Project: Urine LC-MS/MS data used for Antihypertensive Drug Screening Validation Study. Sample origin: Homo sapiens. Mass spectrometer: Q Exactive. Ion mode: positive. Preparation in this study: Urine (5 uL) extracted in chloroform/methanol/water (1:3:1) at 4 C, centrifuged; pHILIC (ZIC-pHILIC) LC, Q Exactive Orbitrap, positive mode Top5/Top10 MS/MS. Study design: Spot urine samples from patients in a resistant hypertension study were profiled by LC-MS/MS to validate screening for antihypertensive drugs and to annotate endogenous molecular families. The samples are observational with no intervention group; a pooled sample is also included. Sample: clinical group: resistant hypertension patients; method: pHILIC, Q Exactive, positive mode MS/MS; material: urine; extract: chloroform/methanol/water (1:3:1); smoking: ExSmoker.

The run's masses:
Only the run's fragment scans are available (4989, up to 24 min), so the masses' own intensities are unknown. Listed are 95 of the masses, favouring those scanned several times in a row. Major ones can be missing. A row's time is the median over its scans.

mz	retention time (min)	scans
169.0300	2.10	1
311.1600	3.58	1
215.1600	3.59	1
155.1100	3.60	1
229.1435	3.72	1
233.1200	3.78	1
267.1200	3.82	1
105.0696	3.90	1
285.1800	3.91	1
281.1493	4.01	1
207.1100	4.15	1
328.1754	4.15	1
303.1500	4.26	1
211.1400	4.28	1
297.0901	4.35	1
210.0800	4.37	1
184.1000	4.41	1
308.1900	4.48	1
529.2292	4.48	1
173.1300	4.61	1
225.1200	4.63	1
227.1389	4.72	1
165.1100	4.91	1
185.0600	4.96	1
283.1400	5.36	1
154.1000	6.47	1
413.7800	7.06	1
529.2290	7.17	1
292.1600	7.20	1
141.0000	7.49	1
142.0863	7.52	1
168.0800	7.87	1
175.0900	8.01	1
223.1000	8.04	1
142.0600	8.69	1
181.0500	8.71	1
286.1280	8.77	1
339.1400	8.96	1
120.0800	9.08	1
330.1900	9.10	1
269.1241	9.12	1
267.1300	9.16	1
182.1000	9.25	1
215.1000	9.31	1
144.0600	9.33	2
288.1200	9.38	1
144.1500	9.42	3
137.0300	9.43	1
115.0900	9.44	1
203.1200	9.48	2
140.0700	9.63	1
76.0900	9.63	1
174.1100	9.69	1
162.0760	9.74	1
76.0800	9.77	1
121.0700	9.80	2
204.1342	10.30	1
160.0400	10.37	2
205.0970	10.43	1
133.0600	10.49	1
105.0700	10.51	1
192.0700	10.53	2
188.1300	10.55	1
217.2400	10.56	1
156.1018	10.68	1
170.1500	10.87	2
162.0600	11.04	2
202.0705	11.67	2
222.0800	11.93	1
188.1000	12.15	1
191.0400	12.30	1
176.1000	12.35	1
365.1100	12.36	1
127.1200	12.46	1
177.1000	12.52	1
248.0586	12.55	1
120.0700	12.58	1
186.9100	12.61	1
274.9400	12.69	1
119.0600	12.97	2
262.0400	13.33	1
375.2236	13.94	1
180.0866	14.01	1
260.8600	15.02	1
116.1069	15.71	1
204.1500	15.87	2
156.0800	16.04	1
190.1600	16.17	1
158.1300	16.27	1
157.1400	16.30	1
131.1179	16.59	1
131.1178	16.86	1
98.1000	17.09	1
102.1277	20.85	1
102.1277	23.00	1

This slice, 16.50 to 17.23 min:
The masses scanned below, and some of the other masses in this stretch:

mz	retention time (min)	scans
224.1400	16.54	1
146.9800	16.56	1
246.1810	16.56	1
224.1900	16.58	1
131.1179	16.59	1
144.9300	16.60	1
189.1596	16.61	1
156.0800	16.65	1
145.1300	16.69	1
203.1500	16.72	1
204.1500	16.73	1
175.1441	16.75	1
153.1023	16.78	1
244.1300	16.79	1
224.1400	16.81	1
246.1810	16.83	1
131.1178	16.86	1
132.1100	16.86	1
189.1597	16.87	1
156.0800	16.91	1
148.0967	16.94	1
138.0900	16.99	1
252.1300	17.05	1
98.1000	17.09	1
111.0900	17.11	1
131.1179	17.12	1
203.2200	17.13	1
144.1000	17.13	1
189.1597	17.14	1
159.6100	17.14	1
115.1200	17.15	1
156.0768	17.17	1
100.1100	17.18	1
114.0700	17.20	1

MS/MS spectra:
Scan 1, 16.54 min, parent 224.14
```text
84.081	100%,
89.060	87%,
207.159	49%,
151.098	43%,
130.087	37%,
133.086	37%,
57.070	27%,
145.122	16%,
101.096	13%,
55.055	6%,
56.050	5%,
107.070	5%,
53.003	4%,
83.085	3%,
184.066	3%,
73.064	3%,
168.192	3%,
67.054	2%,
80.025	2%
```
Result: Fragments with one fitting formula: 145.122 C8H17O2+, 130.087 C6H12NO2+, 101.096 C6H13O+, 89.060 C4H9O2+, 84.081 C5H10N+, 57.070 C4H9+, 56.050 C3H6N+, 55.055 C4H7+.

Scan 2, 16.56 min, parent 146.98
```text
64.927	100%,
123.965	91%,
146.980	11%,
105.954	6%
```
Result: Reads as inorganic or metal-containing ion. (p = 0.80)

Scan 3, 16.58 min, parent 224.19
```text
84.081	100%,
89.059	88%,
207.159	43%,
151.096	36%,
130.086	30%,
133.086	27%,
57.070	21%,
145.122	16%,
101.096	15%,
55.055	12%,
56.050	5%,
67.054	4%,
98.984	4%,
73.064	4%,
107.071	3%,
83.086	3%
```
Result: Not annotated.

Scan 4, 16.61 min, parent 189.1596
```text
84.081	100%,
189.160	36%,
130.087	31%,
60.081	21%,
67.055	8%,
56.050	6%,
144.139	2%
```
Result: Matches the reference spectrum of Nepsilon,nepsilon,nepsilon-trimethyllysine. Formula C9H20N2O2, ion [M+H]+, structure C[N+](C)(C)CCCCC(N)C(=O)[O-]. Compound class: Organic acids and derivatives / Carboxylic acids and derivatives.
Peak formulas, by exact mass:
- 56.050 C3H6N+
- 60.081 C3H10N+ protonated trimethylamine
- 67.055 C5H7+
- 84.081 C5H10N+
- 130.087 C6H12NO2+
- 144.139 C8H18NO+
- 189.160 C9H21N2O2+ (precursor)

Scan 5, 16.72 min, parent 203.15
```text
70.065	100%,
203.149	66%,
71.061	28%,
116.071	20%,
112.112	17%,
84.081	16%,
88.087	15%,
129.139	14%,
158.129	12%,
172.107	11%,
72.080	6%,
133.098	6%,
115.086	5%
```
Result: Putatively Symmetric dimethylarginine (C8H18N4O2, [M+H]+): CN=C(NC)NCCCC(N)C(=O)O Ambiguous: N,N-dimethylarginine (CN(C)C(=N)NCCCC(N)C(=O)O) fits too. Belongs to Carboxylic acids and derivatives.
Peak formulas, by exact mass:
- 70.065 C4H8N+
- 71.061 C3H7N2+
- 72.080 C4H10N+
- 88.087 C3H10N3+
- 115.086 C5H11N2O+
- 116.071 C5H10NO2+
- 133.098 C5H13N2O2+
- 158.129 C7H16N3O+
- 172.107 C7H14N3O2+
- 203.149 C8H19N4O2+ (precursor)

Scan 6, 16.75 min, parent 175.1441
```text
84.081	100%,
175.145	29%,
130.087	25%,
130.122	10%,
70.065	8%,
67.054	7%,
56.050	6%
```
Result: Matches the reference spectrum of N6,N6-Dimethyllysine. Formula C8H18N2O2, ion [M+H]+, structure C(=O)(O)C(N)CCCCN(C)C. Compound class: Organic acids and derivatives > Carboxylic acids and derivatives.
Peak formulas, by exact mass:
- 56.050 C3H6N+
- 67.054 C5H7+
- 84.081 C5H10N+
- 130.087 C6H12NO2+
- 130.122 C7H16NO+
- 175.145 C8H19N2O2+ (precursor)

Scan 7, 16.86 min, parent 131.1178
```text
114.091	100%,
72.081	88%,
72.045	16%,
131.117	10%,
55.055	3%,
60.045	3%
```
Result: Putatively N-acetylputrescine (C6H14N2O, [M+H]+): CC(=O)NCCCCN Isomers are not excluded. (Carboximidic acids and derivatives).
Peak formulas, by exact mass:
- 55.055 C4H7+
- 60.045 C2H6NO+
- 72.045 C3H6NO+
- 72.081 C4H10N+ from *CCCCN
- 114.091 C6H12NO+
- 131.117 C6H15N2O+ (precursor)

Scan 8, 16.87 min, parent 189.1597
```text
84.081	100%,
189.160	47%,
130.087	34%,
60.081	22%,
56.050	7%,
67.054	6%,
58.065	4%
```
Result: [M+H]+, C9H20N2O2, C[N+](C)(C)CCCCC(N)C(=O)[O-], Nepsilon,nepsilon,nepsilon-trimethyllysine [level 2]. Class: Organic acids and derivatives > Carboxylic acids and derivatives.
Peak formulas, by exact mass:
- 56.050 C3H6N+
- 60.081 C3H10N+ protonated trimethylamine
- 67.054 C5H7+
- 84.081 C5H10N+
- 130.087 C6H12NO2+
- 189.160 C9H21N2O2+ (precursor)

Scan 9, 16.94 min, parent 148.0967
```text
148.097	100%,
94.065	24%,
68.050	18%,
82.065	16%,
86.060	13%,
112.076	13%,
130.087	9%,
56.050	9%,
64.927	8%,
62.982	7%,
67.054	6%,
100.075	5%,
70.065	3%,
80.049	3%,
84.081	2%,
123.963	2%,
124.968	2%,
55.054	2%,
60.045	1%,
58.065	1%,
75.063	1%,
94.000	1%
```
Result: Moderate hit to Fagomine, C1CNC(CO)C(O)C1O; C6H13NO3 as [M+H]+. The formula is firmer than the structure. Compound class: Organoheterocyclic compounds > Piperidines.
Peak formulas, by exact mass:
- 55.054 C4H7+
- 56.050 C3H6N+
- 58.065 C3H8N+
- 60.045 C2H6NO+
- 67.054 C5H7+
- 68.050 C4H6N+
- 70.065 C4H8N+
- 80.049 C5H6N+
- 82.065 C5H8N+
- 84.081 C5H10N+
- 86.060 C4H8NO+
- 94.065 C6H8N+
- 100.075 C5H10NO+
- 112.076 C6H10NO+
- 130.087 C6H12NO2+
- 148.097 C6H14NO3+ (precursor)

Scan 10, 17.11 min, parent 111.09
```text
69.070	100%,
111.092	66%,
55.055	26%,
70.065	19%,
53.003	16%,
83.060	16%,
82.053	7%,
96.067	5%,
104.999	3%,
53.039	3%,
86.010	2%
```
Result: Fragments with one fitting formula: 83.060 C4H7N2+, 70.065 C4H8N+, 69.070 C5H9+.

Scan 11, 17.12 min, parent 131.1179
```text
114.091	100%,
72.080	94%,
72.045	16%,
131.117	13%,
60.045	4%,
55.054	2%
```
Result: Neutral formula C6H14N2O ([M+H]+); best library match N-acetylputrescine, SMILES CC(=O)NCCCCN. A positional isomer or stereoisomer could give the same spectrum. Belongs to Organic acids and derivatives / Carboximidic acids and derivatives.
Peak formulas, by exact mass:
- 55.054 C4H7+
- 60.045 C2H6NO+
- 72.045 C3H6NO+
- 72.080 C4H10N+ from *CCCCN
- 114.091 C6H12NO+
- 131.117 C6H15N2O+ (precursor)

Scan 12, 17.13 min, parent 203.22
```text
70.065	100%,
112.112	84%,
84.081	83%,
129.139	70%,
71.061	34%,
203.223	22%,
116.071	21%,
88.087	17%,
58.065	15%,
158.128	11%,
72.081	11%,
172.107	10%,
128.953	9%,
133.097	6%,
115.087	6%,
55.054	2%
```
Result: No annotation.

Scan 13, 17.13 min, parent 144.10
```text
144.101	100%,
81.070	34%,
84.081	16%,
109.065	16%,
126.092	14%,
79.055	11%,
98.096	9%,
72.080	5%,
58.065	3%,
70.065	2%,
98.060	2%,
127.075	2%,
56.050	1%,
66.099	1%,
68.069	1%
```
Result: Fragments with one fitting formula: 98.096 C6H12N+, 98.060 C5H8NO+, 81.070 C6H9+, 72.080 C4H10N+, 70.065 C4H8N+.

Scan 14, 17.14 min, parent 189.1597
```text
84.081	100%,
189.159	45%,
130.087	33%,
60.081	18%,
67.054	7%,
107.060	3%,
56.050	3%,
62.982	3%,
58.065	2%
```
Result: Neutral formula C9H20N2O2 ([M+H]+); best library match Nepsilon,nepsilon,nepsilon-trimethyllysine, SMILES C[N+](C)(C)CCCCC(N)C(=O)[O-]. Belongs to Organic acids and derivatives / Carboxylic acids and derivatives.
Peak formulas, by exact mass:
- 56.050 C3H6N+
- 60.081 C3H10N+ protonated trimethylamine
- 67.054 C5H7+
- 84.081 C5H10N+
- 130.087 C6H12NO2+
- 189.159 C9H21N2O2+ (precursor)

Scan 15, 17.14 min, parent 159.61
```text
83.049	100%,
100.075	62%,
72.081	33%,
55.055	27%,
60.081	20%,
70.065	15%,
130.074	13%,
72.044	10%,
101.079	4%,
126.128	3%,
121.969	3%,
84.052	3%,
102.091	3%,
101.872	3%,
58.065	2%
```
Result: Unassigned.

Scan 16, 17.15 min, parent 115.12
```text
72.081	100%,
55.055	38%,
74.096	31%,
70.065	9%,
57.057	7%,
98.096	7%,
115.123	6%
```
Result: No annotation.

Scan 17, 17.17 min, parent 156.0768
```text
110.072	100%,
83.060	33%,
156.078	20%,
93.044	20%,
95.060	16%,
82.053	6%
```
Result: C6H9N3O2, seen as [M+H]+. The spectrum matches histidine, n1c[nH]c(CC(N)C(=O)O)c1 (MSI level 2). Stereochemistry is not determined. Class: Organic acids and derivatives > Carboxylic acids and derivatives.
Peak formulas, by exact mass:
- 83.060 C4H7N2+ from *Cc1cnc[nH]1
- 93.044 C5H5N2+
- 95.060 C5H7N2+
- 110.072 C5H8N3+ histidine immonium
- 156.078 C6H10N3O2+ (precursor)

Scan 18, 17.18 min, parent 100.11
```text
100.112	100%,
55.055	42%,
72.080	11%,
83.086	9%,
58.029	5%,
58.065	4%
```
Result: Fragments with one fitting formula: 72.080 C4H10N+.

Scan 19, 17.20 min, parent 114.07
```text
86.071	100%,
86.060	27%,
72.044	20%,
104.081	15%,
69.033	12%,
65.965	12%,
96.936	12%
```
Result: No annotation.

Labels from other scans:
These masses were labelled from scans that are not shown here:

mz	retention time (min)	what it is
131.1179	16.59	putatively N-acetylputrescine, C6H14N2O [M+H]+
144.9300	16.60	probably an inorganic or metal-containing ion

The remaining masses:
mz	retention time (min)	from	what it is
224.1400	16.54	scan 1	not assigned
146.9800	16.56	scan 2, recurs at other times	probably an inorganic or metal-containing ion (perhaps background, or a peak's tail)
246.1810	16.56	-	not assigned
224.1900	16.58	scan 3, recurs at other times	not assigned (perhaps background, or a peak's tail)
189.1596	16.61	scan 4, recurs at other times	putatively Nepsilon,nepsilon,nepsilon-trimethyllysine, C9H20N2O2 [M+H]+ (perhaps background, or a peak's tail)
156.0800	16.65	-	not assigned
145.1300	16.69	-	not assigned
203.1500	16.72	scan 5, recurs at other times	putatively Symmetric dimethylarginine or an isomer, C8H18N4O2 [M+H]+ (perhaps background, or a peak's tail)
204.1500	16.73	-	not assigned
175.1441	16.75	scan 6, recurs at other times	putatively N6,N6-Dimethyllysine, C8H18N2O2 [M+H]+ (perhaps background, or a peak's tail)
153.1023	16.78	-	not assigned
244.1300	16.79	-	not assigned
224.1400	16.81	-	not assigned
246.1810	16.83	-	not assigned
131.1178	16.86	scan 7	putatively N-acetylputrescine, C6H14N2O [M+H]+
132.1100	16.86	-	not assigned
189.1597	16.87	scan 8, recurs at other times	putatively Nepsilon,nepsilon,nepsilon-trimethyllysine, C9H20N2O2 [M+H]+ (perhaps background, or a peak's tail)
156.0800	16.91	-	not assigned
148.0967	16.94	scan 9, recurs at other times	tentatively Fagomine or an isomer, C6H13NO3 [M+H]+ (perhaps background, or a peak's tail)
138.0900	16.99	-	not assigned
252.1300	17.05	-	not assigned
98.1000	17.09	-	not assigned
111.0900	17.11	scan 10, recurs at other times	not assigned (perhaps background, or a peak's tail)
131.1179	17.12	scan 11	putatively N-acetylputrescine, C6H14N2O [M+H]+
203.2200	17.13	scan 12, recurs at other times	not assigned (perhaps background, or a peak's tail)
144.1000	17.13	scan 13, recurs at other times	not assigned (perhaps background, or a peak's tail)
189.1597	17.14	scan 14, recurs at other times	putatively Nepsilon,nepsilon,nepsilon-trimethyllysine, C9H20N2O2 [M+H]+ (perhaps background, or a peak's tail)
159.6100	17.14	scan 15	not assigned
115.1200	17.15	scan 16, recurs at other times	not assigned (perhaps background, or a peak's tail)
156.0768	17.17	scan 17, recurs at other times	putatively histidine, C6H9N3O2 [M+H]+ (perhaps background, or a peak's tail)
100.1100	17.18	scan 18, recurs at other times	not assigned (perhaps background, or a peak's tail)
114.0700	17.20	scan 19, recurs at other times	not assigned (perhaps background, or a peak's tail)